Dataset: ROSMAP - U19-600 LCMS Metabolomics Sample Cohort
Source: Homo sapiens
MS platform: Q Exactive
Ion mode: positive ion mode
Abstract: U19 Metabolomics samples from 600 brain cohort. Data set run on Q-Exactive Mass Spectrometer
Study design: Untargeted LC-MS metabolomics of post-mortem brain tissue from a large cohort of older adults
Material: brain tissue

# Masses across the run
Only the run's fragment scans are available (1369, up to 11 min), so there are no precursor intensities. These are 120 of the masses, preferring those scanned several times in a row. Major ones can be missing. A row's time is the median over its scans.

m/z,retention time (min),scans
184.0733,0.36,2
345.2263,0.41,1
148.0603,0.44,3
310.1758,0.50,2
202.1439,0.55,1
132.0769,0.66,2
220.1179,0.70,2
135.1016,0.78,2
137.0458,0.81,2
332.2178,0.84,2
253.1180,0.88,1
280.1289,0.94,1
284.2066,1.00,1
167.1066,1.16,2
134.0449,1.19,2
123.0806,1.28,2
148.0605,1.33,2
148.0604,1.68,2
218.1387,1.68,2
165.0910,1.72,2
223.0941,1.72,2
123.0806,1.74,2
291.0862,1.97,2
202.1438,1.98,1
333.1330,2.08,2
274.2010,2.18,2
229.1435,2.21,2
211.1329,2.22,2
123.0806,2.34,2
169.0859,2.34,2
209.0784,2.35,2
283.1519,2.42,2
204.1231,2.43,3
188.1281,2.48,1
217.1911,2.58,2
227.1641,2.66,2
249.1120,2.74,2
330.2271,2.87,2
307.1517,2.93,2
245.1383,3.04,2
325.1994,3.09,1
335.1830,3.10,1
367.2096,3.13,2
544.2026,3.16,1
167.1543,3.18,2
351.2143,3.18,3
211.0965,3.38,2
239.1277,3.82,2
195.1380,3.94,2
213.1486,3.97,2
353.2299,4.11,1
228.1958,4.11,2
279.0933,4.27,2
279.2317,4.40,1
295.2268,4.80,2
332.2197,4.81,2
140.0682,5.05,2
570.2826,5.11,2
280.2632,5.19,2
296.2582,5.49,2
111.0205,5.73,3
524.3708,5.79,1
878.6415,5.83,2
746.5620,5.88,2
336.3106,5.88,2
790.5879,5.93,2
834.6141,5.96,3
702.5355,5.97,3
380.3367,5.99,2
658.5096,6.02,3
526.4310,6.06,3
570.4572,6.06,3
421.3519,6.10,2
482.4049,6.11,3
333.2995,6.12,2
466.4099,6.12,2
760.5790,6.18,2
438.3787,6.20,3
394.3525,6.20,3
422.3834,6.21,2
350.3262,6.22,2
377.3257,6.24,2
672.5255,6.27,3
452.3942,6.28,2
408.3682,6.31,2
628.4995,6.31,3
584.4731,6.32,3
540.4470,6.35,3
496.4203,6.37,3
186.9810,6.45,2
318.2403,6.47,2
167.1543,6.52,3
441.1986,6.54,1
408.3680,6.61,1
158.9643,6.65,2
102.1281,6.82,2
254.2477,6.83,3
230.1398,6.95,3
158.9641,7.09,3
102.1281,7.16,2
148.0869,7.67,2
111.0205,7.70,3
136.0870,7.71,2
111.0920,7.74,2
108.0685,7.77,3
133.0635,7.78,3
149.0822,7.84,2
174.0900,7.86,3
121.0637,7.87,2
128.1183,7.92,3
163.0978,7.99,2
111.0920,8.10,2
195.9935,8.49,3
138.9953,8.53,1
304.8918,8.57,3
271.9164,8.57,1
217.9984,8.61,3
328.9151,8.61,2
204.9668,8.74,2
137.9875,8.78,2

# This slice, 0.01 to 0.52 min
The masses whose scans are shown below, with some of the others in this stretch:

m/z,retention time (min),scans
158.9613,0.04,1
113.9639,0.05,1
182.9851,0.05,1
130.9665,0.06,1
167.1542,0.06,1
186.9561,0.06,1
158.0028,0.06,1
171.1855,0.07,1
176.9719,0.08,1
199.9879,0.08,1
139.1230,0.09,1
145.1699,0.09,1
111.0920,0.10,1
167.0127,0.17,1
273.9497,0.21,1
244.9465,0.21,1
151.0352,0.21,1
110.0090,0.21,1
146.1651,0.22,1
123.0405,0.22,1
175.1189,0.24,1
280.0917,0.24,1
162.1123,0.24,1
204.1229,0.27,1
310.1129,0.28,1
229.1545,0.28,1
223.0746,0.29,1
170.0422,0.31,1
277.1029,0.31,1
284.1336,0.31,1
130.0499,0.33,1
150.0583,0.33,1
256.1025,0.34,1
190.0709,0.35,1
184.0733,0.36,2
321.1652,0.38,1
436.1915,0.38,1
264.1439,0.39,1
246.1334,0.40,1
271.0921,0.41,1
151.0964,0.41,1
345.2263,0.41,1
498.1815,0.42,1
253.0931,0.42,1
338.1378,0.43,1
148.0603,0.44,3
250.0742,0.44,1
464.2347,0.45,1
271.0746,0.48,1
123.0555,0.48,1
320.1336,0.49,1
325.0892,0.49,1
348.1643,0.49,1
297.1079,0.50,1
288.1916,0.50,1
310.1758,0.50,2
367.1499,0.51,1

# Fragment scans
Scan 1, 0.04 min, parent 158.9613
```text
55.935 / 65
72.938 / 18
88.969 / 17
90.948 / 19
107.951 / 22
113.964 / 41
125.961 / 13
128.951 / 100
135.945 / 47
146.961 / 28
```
Likely salt cluster ion. Estimated probability 0.80.

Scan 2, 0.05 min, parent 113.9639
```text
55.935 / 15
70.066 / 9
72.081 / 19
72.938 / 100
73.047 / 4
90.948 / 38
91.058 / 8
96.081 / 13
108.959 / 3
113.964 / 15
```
Likely iron adduct ion: FeC2H4NO+. Estimated probability 0.97.

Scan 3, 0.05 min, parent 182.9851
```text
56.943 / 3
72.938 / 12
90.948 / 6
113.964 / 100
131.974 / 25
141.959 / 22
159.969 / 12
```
Likely inorganic or metal-containing ion. Estimated probability 0.80.

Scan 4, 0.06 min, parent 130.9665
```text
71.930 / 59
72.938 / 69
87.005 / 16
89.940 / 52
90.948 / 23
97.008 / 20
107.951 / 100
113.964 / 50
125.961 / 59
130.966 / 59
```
Likely iron adduct ion: FeC2H5NO2+. Estimated probability 0.97.

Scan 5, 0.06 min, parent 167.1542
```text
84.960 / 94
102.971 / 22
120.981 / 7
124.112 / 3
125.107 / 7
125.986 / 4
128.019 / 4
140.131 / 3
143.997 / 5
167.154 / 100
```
Ion formula probably C10H19N2+. This spectrum alone may not be enough to confirm it. Much of the strong signal is not assigned to this ion.

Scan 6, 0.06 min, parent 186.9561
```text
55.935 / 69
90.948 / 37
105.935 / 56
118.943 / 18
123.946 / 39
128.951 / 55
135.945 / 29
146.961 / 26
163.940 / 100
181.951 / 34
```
Likely inorganic or metal-containing ion. Estimated probability 0.80.

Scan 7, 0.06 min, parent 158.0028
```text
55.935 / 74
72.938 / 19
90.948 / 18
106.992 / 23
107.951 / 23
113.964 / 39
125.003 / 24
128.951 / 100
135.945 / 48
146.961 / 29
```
Likely inorganic or metal-containing ion. Estimated probability 0.80.

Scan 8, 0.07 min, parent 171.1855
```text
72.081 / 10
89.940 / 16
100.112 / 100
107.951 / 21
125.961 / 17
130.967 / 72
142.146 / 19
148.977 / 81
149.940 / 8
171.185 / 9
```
The ion is C10H23N2+. This scan alone may not settle the call. Much of the strong signal is not assigned to this ion.

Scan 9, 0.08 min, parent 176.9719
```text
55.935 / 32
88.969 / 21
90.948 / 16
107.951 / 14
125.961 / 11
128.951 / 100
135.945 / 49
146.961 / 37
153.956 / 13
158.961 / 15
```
Likely inorganic or metal-containing ion. Estimated probability 0.80.

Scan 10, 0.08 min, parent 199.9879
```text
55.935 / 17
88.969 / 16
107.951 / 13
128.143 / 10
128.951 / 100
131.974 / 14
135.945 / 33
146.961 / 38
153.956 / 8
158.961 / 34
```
Likely inorganic or metal-containing ion. Estimated probability 0.80.

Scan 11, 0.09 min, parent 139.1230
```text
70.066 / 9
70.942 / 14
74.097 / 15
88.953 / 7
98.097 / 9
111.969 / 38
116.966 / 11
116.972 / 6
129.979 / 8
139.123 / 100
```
Ion formula probably C8H15N2+. Another ion of the same compound would help confirm this.

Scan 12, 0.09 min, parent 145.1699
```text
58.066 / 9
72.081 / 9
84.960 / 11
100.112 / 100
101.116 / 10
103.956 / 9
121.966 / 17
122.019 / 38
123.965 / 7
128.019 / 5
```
Likely formula C8H20N2 ([M+H]+, ion C8H21N2+). Estimated probability 0.91. Likely class: Organonitrogen compounds.
Peak assignments: 100.112 C6H14N+ loss of C2H7N; 72.081 C4H10N+ loss of C4H11N; 58.066 C3H8N+ loss of C5H13N

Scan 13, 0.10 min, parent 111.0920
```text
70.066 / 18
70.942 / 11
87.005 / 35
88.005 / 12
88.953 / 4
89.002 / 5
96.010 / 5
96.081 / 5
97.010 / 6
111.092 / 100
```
Ion formula probably C6H11N2+. This scan alone may not settle the call.

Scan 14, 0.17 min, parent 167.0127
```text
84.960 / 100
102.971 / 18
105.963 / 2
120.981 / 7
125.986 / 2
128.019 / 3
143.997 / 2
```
Likely inorganic or metal-containing ion. Estimated probability 0.80.

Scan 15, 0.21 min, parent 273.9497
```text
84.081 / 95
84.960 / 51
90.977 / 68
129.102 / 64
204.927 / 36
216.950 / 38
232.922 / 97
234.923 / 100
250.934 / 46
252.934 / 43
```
Likely inorganic or metal-containing ion. Estimated probability 0.80.

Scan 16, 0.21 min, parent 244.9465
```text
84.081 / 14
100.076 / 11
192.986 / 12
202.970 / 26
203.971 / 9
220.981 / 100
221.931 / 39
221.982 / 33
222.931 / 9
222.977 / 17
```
Likely inorganic or metal-containing ion. Estimated probability 0.80.

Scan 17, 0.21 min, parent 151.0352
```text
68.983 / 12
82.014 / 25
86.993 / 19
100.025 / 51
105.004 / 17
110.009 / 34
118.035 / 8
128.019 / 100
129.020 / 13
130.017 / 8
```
Likely magnesium adduct ion: MgC5H7N2O2+. Estimated probability 0.79.

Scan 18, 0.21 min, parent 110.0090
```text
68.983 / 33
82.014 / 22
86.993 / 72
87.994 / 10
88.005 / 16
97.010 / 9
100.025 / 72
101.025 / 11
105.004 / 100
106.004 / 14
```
Likely magnesium adduct ion: MgC3H4NO2+. Estimated probability 0.96.

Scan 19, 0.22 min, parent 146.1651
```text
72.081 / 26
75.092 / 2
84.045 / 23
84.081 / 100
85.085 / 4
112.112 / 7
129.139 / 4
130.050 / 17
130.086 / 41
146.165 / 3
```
The ion is C7H20N3+. Much of the strong signal is not assigned to this ion.

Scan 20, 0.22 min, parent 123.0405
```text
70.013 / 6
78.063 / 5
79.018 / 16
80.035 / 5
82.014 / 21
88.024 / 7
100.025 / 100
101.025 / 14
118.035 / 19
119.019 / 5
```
Likely magnesium adduct ion: MgC4H7N2O+. Estimated probability 0.87.

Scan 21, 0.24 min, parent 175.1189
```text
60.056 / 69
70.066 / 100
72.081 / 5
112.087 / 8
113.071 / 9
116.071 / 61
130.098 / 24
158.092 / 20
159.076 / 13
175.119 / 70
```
[M+H]+ of C6H14N4O2; best candidate, uncertain: Arginine, NC(N)=NCCCC(N)C(=O)O. Estimated probability 0.69. Likely class: Carboxylic acids and derivatives.
Peak assignments: 175.119 C6H15N4O2+ (precursor); 158.092 C6H12N3O2+ loss of NH3; 130.098 C5H12N3O+ loss of CH3NO; 116.071 C5H10NO2+ loss of CH5N3; 113.071 C5H9N2O+ loss of CH6N2O; 112.087 C5H10N3+ loss of CH5NO2; 72.081 C4H10N+; 70.066 C4H8N+
Possible structures for C6H14N4O2 [M+H]+ (probability): 69% Arginine, NC(N)=NCCCC(N)C(=O)O; 31% not listed

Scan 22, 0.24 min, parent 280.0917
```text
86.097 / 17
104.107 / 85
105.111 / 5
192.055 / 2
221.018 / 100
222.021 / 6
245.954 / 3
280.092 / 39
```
Glycero-3-phosphocholine, C[N+](C)(C)CCOP(=O)([O-])OCC(O)CO; C8H20NO6P, [M+Na]+. No standard was run. Estimated probability 0.97. Likely class: Glycerophospholipids.
Peak assignments: 280.092 C8H20NNaO6P+ (precursor); 221.018 C5H11NaO6P+ (piece *CCOP(=O)([O-])OCC(O)CO); 104.107 C5H14NO+ choline; 86.097 C5H12N+
Possible structures for C8H20NO6P [M+Na]+ (probability): 97% Glycero-3-phosphocholine, C[N+](C)(C)CCOP(=O)([O-])OCC(O)CO; 3% not listed

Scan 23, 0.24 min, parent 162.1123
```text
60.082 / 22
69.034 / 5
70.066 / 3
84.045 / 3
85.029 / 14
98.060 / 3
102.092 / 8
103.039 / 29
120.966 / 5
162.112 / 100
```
The ion is C7H16NO3+. Estimated probability 1.00.
Peak assignments: 162.112 C7H16NO3+ (precursor); 103.039 C4H7O3+ loss of C3H9N; 102.092 C5H12NO+ loss of C2H4O2; 98.060 C5H8NO+; 85.029 C4H5O2+; 84.045 C4H6NO+; 70.066 C4H8N+ loss of C3H8O3; 69.034 C4H5O+; 60.082 C3H10N+

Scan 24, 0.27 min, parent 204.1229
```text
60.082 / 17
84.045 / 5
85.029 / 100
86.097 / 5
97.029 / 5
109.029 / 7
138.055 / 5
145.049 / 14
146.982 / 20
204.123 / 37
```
The ion is C9H18NO4+. Estimated probability 1.00.
Peak assignments: 204.123 C9H18NO4+ (precursor); 145.049 C6H9O4+ loss of C3H9N; 138.055 C7H8NO2+; 109.029 C6H5O2+; 97.029 C5H5O2+; 86.097 C5H12N+; 85.029 C4H5O2+; 84.045 C4H6NO+; 60.082 C3H10N+

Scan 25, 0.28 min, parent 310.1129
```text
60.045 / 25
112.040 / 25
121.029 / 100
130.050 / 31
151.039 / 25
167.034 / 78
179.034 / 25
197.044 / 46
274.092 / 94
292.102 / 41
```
C11H19NO9, seen as [M+H]+. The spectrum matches N-acetylneuraminate, CC(O)=NC1C(O)CC(O)(C(=O)O)OC1C(O)C(O)CO (MSI level 2). Alternative with the same formula: Aceneuramic acid (CC(=O)NC(C(O)CC(=O)C(=O)O)C(O)C(O)C(O)CO). (Organic oxygen compounds > Organooxygen compounds).
Peak assignments: 292.102 C11H18NO8+ loss of H2O; 274.092 C11H16NO7+ loss of 2 H2O; 197.044 C9H9O5+; 179.034 C9H7O4+; 167.034 C8H7O4+; 151.039 C8H7O3+; 130.050 C5H8NO3+; 121.029 C7H5O2+; 112.040 C5H6NO2+; 60.045 C2H6NO+

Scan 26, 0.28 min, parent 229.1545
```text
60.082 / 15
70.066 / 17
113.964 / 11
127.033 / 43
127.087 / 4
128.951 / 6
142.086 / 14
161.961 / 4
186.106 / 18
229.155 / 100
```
Ion formula probably C11H21N2O3+. This scan alone may not settle the call.

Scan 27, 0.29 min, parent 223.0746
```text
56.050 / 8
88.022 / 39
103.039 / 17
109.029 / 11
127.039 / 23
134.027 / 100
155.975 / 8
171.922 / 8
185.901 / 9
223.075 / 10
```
[M+H]+ of C7H14N2O4S, probably Cystathionine, NC(CCSCC(N)C(=O)O)C(=O)O. Estimated probability 0.82. Likely class: Carboxylic acids and derivatives.
Peak assignments: 223.075 C7H15N2O4S+ (precursor); 134.027 C4H8NO2S+ loss of C3H7NO2; 127.039 C6H7O3+; 109.029 C6H5O2+; 103.039 C4H7O3+; 88.022 C3H6NS+; 56.050 C3H6N+
Possible structures for C7H14N2O4S [M+H]+ (probability): 82% Cystathionine, NC(CCSCC(N)C(=O)O)C(=O)O; 18% not listed

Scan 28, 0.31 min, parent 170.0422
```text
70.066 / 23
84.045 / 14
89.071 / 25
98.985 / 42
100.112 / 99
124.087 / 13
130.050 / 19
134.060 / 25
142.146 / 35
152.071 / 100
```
Ion formula probably C5H9NNaO4+. Much of the strong signal is not assigned to this ion.

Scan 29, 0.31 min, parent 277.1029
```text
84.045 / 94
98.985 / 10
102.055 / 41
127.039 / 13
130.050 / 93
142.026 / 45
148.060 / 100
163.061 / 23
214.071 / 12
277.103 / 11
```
Level 2: .gamma.-Glutamyl-L-glutamic Acid | C10H16N2O7 | [M+H]+ | C(=O)(O)C(CCC(=O)O)NC(=O)CCC(N)C(=O)O. (Organic acids and derivatives / Carboxylic acids and derivatives).
Peak assignments: 277.103 C10H17N2O7+ (precursor); 214.071 C9H12NO5+ loss of CH5NO2; 163.061 C6H11O5+; 148.060 C5H10NO4+ (piece *NC(CCC(=O)O)C(=O)O); 142.026 C6H6O4+•; 130.050 C5H8NO3+ (piece *C(=O)CCC(N)C(=O)O); 102.055 C4H8NO2+ (piece *CCC(N)C(=O)O); 84.045 C4H6NO+

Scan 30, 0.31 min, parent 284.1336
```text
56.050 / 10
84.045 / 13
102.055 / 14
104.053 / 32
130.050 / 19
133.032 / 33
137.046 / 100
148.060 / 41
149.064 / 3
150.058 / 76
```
Ion formula probably C10H22NO8+. Another ion of the same compound would help confirm this. Estimated probability 0.85.
Peak assignments: 148.060 C5H10NO4+; 137.046 C4H9O5+; 130.050 C5H8NO3+; 102.055 C4H8NO2+; 84.045 C4H6NO+; 56.050 C3H6N+

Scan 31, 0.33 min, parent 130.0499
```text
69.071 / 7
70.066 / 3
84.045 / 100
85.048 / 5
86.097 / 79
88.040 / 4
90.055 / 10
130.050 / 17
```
The ion is C5H8NO3+. Estimated probability 0.99. Likely class: Carboxylic acids and derivatives. May be an in-source fragment.
Peak assignments: 130.050 C5H8NO3+ (precursor); 88.040 C3H6NO2+ loss of C2H2O; 84.045 C4H6NO+ loss of CH2O2

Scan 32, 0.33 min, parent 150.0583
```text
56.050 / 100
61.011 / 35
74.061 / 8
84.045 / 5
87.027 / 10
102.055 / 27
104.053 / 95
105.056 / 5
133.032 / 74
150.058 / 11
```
[M+H]+ of Methionine (C5H11NO2S); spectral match. O=C(O)C(N)CCSC. Belongs to Carboxylic acids and derivatives.
Peak assignments: 150.058 C5H12NO2S+ (precursor); 133.032 C5H9O2S+ loss of NH3; 104.053 C4H10NS+ loss of CH2O2; 102.055 C4H8NO2+ loss of CH4S; 87.027 C4H7S+ loss of CH5NO2; 84.045 C4H6NO+; 74.061 C3H8NO+ loss of C2H4OS; 61.011 C2H5S+ loss of C3H7NO2; 56.050 C3H6N+ loss of C2H6O2S

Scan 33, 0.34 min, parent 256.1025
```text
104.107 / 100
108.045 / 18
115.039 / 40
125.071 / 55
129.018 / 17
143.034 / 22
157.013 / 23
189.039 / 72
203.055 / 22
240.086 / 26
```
The ion is C8H18NO8+. Estimated probability 0.99.
Peak assignments: 203.055 C8H11O6+ loss of 2 H2O + NH3; 189.039 C7H9O6+; 157.013 C6H5O5+; 143.034 C6H7O4+; 129.018 C5H5O4+; 115.039 C5H7O3+

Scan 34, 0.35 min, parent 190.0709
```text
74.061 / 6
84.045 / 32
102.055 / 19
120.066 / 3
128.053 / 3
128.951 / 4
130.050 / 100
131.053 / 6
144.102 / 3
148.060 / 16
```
[M+H]+, C7H11NO5, CC(O)=NC(CCC(=O)O)C(=O)O, N-acetyl-dl-glutamic acid [level 2]. Belongs to Organic acids and derivatives / Carboxylic acids and derivatives.
Peak assignments: 148.060 C5H10NO4+ loss of C2H2O; 130.050 C5H8NO3+ (piece *CC(N=C(C)O)C(=O)O); 102.055 C4H8NO2+ loss of C3H4O3; 84.045 C4H6NO+

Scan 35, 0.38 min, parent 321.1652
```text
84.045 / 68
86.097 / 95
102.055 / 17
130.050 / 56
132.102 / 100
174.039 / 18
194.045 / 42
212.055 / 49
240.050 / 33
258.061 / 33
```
Ion formula probably C13H25N2O7+. Another ion of the same compound would help confirm this. Estimated probability 0.56.
Peak assignments: 174.039 C6H8NO5+; 132.102 C6H14NO2+; 130.050 C5H8NO3+; 102.055 C4H8NO2+; 86.097 C5H12N+; 84.045 C4H6NO+

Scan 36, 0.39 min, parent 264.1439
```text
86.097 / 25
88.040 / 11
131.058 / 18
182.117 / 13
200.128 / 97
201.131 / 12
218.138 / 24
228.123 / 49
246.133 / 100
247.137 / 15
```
Likely formula C11H21NO6 ([M+H]+, ion C11H22NO6+). Estimated probability 0.99. Likely class: Carboxylic acids and derivatives.
Peak assignments: 246.133 C11H20NO5+ loss of H2O; 228.123 C11H18NO4+ loss of 2 H2O; 218.138 C10H20NO4+ loss of CH2O2; 200.128 C10H18NO3+ loss of CH2O2 + H2O; 182.117 C10H16NO2+; 88.040 C3H6NO2+; 86.097 C5H12N+
Possible structures for C11H21NO6 [M+H]+ (probability): 19% CC(C)CC(NCC(=O)C(O)C(O)CO)C(=O)O; 6% CC(C)CC(NCC1(O)OCC(O)C1O)C(=O)O (in silico); 75% not listed

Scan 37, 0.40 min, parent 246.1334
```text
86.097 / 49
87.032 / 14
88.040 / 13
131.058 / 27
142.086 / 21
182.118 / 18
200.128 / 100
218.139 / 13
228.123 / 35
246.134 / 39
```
Appears at about the same time as scan 36, and together they fit one molecule, C11H21NO6, as [M+H]+ there and [M+H-H2O]+ here. So this ion is probably C11H20NO5+.
Peak assignments: 246.134 C11H20NO5+ (precursor); 228.123 C11H18NO4+ loss of H2O; 218.139 C10H20NO4+ loss of CO; 200.128 C10H18NO3+ loss of CH2O2; 182.118 C10H16NO2+ loss of CH2O2 + H2O; 142.086 C7H12NO2+; 88.040 C3H6NO2+; 86.097 C5H12N+

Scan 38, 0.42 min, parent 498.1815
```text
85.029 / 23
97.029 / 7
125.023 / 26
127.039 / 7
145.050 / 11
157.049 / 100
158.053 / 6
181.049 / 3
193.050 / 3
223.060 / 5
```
Likely formula C19H28O14 ([M+NH4]+, ion C19H32NO14+). Estimated probability 0.99.
Peak assignments: 223.060 C11H11O5+; 157.049 C7H9O4+; 145.050 C6H9O4+; 127.039 C6H7O3+; 125.023 C6H5O3+; 97.029 C5H5O2+; 85.029 C4H5O2+
Possible structures for C19H28O14 [M+NH4]+ (probability): 9% COc1cc(OC2OC(COC3OC(CO)C(O)C(O)C3O)C(O)C(O)C2O)cc(O)c1O (in silico); 4% COc1c(O)cc(OC2OC(COC3OC(CO)C(O)C(O)C3O)C(O)C(O)C2O)cc1O (in silico); 87% not listed

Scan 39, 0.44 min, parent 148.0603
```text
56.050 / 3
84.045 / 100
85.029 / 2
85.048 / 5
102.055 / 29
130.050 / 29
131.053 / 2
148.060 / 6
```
C5H9NO4, seen as [M+H]+. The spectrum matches glutamic acid, NC(CCC(=O)O)C(=O)O (MSI level 2). Belongs to Organic acids and derivatives > Carboxylic acids and derivatives.
Peak assignments: 148.060 C5H10NO4+ (precursor); 130.050 C5H8NO3+ loss of H2O; 102.055 C4H8NO2+ loss of CH2O2; 85.029 C4H5O2+ loss of CH5NO2; 84.045 C4H6NO+ loss of CH2O2 + H2O; 56.050 C3H6N+ loss of C2H4O4

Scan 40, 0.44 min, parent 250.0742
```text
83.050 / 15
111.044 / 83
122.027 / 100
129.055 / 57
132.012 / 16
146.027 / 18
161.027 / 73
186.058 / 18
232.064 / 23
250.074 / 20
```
Likely formula C9H15NO5S ([M+H]+, ion C9H16NO5S+). Estimated probability 0.96. Likely class: Carboxylic acids and derivatives.
Peak assignments: 250.074 C9H16NO5S+ (precursor); 232.064 C9H14NO4S+ loss of H2O; 186.058 C8H12NO2S+ loss of CH2O2 + H2O; 161.027 C6H9O3S+ loss of C3H7NO2; 146.027 C5H8NO2S+; 132.012 C4H6NO2S+; 129.055 C6H9O3+; 122.027 C3H8NO2S+; 111.044 C6H7O2+; 83.050 C5H7O+
Possible structures for C9H15NO5S [M+H]+ (probability): 12% CCC(=O)CC(SCC(N)C(=O)O)C(=O)O (in silico); 88% not listed

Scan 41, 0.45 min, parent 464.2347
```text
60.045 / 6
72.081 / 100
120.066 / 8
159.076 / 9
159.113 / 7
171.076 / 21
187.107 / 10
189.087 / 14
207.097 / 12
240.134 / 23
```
Likely formula C18H33N5O9 ([M+H]+, ion C18H34N5O9+). Estimated probability 0.94. Likely class: Polypeptides.
Peak assignments: 240.134 C11H18N3O3+; 207.097 C7H15N2O5+; 189.087 C7H13N2O4+; 187.107 C8H15N2O3+; 171.076 C7H11N2O3+; 159.113 C7H15N2O2+; 159.076 C6H11N2O3+; 120.066 C4H10NO3+; 72.081 C4H10N+; 60.045 C2H6NO+
Possible structures for C18H33N5O9 [M+H]+ (probability): 12% CC(N)C(=O)NC(CO)C(=O)NC(C(=O)NC(CO)C(=O)NC(C(=O)O)C(C)O)C(C)C (in silico); 88% not listed

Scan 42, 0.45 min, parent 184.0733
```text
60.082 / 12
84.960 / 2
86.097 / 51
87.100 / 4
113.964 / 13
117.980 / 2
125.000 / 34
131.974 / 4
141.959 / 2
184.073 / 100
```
Phosphocholine, C5H14NO4P, [M+H]+, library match (level 2). SMILES C[N+](C)(C)CCOP(=O)([O-])O. Belongs to Organic nitrogen compounds > Organonitrogen compounds.
Peak assignments: 184.073 C5H15NO4P+ (precursor); 125.000 C2H6O4P+ loss of C3H9N; 86.097 C5H12N+ loss of H3PO4; 60.082 C3H10N+ protonated trimethylamine

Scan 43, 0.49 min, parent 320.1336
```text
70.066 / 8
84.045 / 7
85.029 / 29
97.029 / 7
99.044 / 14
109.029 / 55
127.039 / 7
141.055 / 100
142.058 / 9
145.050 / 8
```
Likely formula C13H18O8 ([M+NH4]+, ion C13H22NO8+). Estimated probability 0.99. Likely class: Organooxygen compounds.
Peak assignments: 145.050 C6H9O4+; 141.055 C7H9O3+; 127.039 C6H7O3+; 109.029 C6H5O2+; 99.044 C5H7O2+; 97.029 C5H5O2+; 85.029 C4H5O2+
Possible structures for C13H18O8 [M+NH4]+ (probability): 7% COc1cc(O)cc(OC2OC(CO)C(O)C(O)C2O)c1; 5% Methoxybenzenediol + O-Hex, COc1cc(O)ccc1OC1OC(CO)C(O)C(O)C1O; 5% Tachioside, COc1cc(OC2OC(CO)C(O)C(O)C2O)ccc1O; 83% not listed

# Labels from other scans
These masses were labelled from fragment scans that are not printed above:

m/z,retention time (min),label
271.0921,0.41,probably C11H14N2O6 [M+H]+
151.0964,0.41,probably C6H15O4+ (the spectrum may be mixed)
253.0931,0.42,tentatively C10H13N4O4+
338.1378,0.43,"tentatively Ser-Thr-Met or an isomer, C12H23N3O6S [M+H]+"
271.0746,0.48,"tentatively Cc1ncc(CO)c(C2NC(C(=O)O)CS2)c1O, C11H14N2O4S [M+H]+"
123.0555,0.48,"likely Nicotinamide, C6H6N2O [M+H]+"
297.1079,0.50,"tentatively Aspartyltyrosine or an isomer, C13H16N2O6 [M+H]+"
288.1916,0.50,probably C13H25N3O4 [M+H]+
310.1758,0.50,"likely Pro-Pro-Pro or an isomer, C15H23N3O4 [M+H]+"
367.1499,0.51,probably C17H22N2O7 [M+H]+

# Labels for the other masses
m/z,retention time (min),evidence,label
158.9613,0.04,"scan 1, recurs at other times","probably a salt cluster ion (perhaps background, or a peak's tail)"
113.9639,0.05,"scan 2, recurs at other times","probably an iron adduct ion (perhaps background, or a peak's tail)"
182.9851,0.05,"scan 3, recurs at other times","probably an inorganic or metal-containing ion (perhaps background, or a peak's tail)"
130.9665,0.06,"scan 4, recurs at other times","probably an iron adduct ion (perhaps background, or a peak's tail)"
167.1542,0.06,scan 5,tentatively C10H19N2+ (the spectrum may be mixed)
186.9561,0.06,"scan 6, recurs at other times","probably an inorganic or metal-containing ion (perhaps background, or a peak's tail)"
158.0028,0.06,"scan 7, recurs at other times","probably an inorganic or metal-containing ion (perhaps background, or a peak's tail)"
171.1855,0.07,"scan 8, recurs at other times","probably C10H23N2+ (the spectrum may be mixed) (perhaps background, or a peak's tail)"
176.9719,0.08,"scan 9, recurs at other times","probably an inorganic or metal-containing ion (perhaps background, or a peak's tail)"
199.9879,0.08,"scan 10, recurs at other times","probably an inorganic or metal-containing ion (perhaps background, or a peak's tail)"
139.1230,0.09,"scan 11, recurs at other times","tentatively C8H15N2+ (perhaps background, or a peak's tail)"
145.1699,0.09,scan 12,probably C8H20N2 [M+H]+
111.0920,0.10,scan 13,tentatively C6H11N2+
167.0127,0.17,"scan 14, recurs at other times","probably an inorganic or metal-containing ion (perhaps background, or a peak's tail)"
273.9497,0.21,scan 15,probably an inorganic or metal-containing ion
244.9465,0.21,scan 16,probably an inorganic or metal-containing ion
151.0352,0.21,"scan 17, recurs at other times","probably a magnesium adduct ion (perhaps background, or a peak's tail)"
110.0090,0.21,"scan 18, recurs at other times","probably a magnesium adduct ion (perhaps background, or a peak's tail)"
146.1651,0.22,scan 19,probably C7H20N3+ (the spectrum may be mixed)
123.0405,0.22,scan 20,probably a magnesium adduct ion
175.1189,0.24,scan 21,"tentatively Arginine, C6H14N4O2 [M+H]+"
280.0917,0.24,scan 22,"Glycero-3-phosphocholine, C8H20NO6P [M+Na]+"
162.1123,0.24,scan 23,C7H16NO3+
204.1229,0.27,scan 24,C9H18NO4+
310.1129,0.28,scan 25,"putatively N-acetylneuraminate or an isomer, C11H19NO9 [M+H]+"
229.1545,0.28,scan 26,tentatively C11H21N2O3+
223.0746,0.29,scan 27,"likely Cystathionine, C7H14N2O4S [M+H]+"
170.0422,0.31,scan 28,tentatively C5H9NNaO4+ (the spectrum may be mixed)
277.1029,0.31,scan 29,"putatively .gamma.-Glutamyl-L-glutamic Acid, C10H16N2O7 [M+H]+"
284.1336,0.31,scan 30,tentatively C10H22NO8+
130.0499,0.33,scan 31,C5H8NO3+
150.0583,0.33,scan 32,"putatively Methionine, C5H11NO2S [M+H]+"
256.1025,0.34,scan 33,C8H18NO8+
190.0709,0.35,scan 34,"putatively N-acetyl-dl-glutamic acid, C7H11NO5 [M+H]+"
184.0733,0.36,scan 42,"putatively Phosphocholine, C5H14NO4P [M+H]+"
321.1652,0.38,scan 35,tentatively C13H25N2O7+
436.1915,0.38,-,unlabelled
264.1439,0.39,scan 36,probably C11H21NO6 [M+H]+
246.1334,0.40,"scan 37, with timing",probably [M+H-H2O]+ of the molecule that gives 264.1439 (C11H21NO6)
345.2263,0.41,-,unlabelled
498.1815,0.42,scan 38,probably C19H28O14 [M+NH4]+
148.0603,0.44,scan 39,"putatively glutamic acid, C5H9NO4 [M+H]+"
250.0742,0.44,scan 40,probably C9H15NO5S [M+H]+
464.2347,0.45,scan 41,probably C18H33N5O9 [M+H]+
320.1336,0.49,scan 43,probably C13H18O8 [M+NH4]+
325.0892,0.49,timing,probably [M+Na]+ of the molecule that gives 320.1336 (C13H18O8)
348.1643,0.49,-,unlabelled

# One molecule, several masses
- At 0.39 min, 2 masses probably come from one molecule, C11H21NO6: 264.1439 [M+H]+ and 246.1334 [M+H-H2O]+.
- At 0.49 min, 2 masses probably come from one molecule, C13H18O8: 320.1336 [M+NH4]+ and 325.0892 [M+Na]+.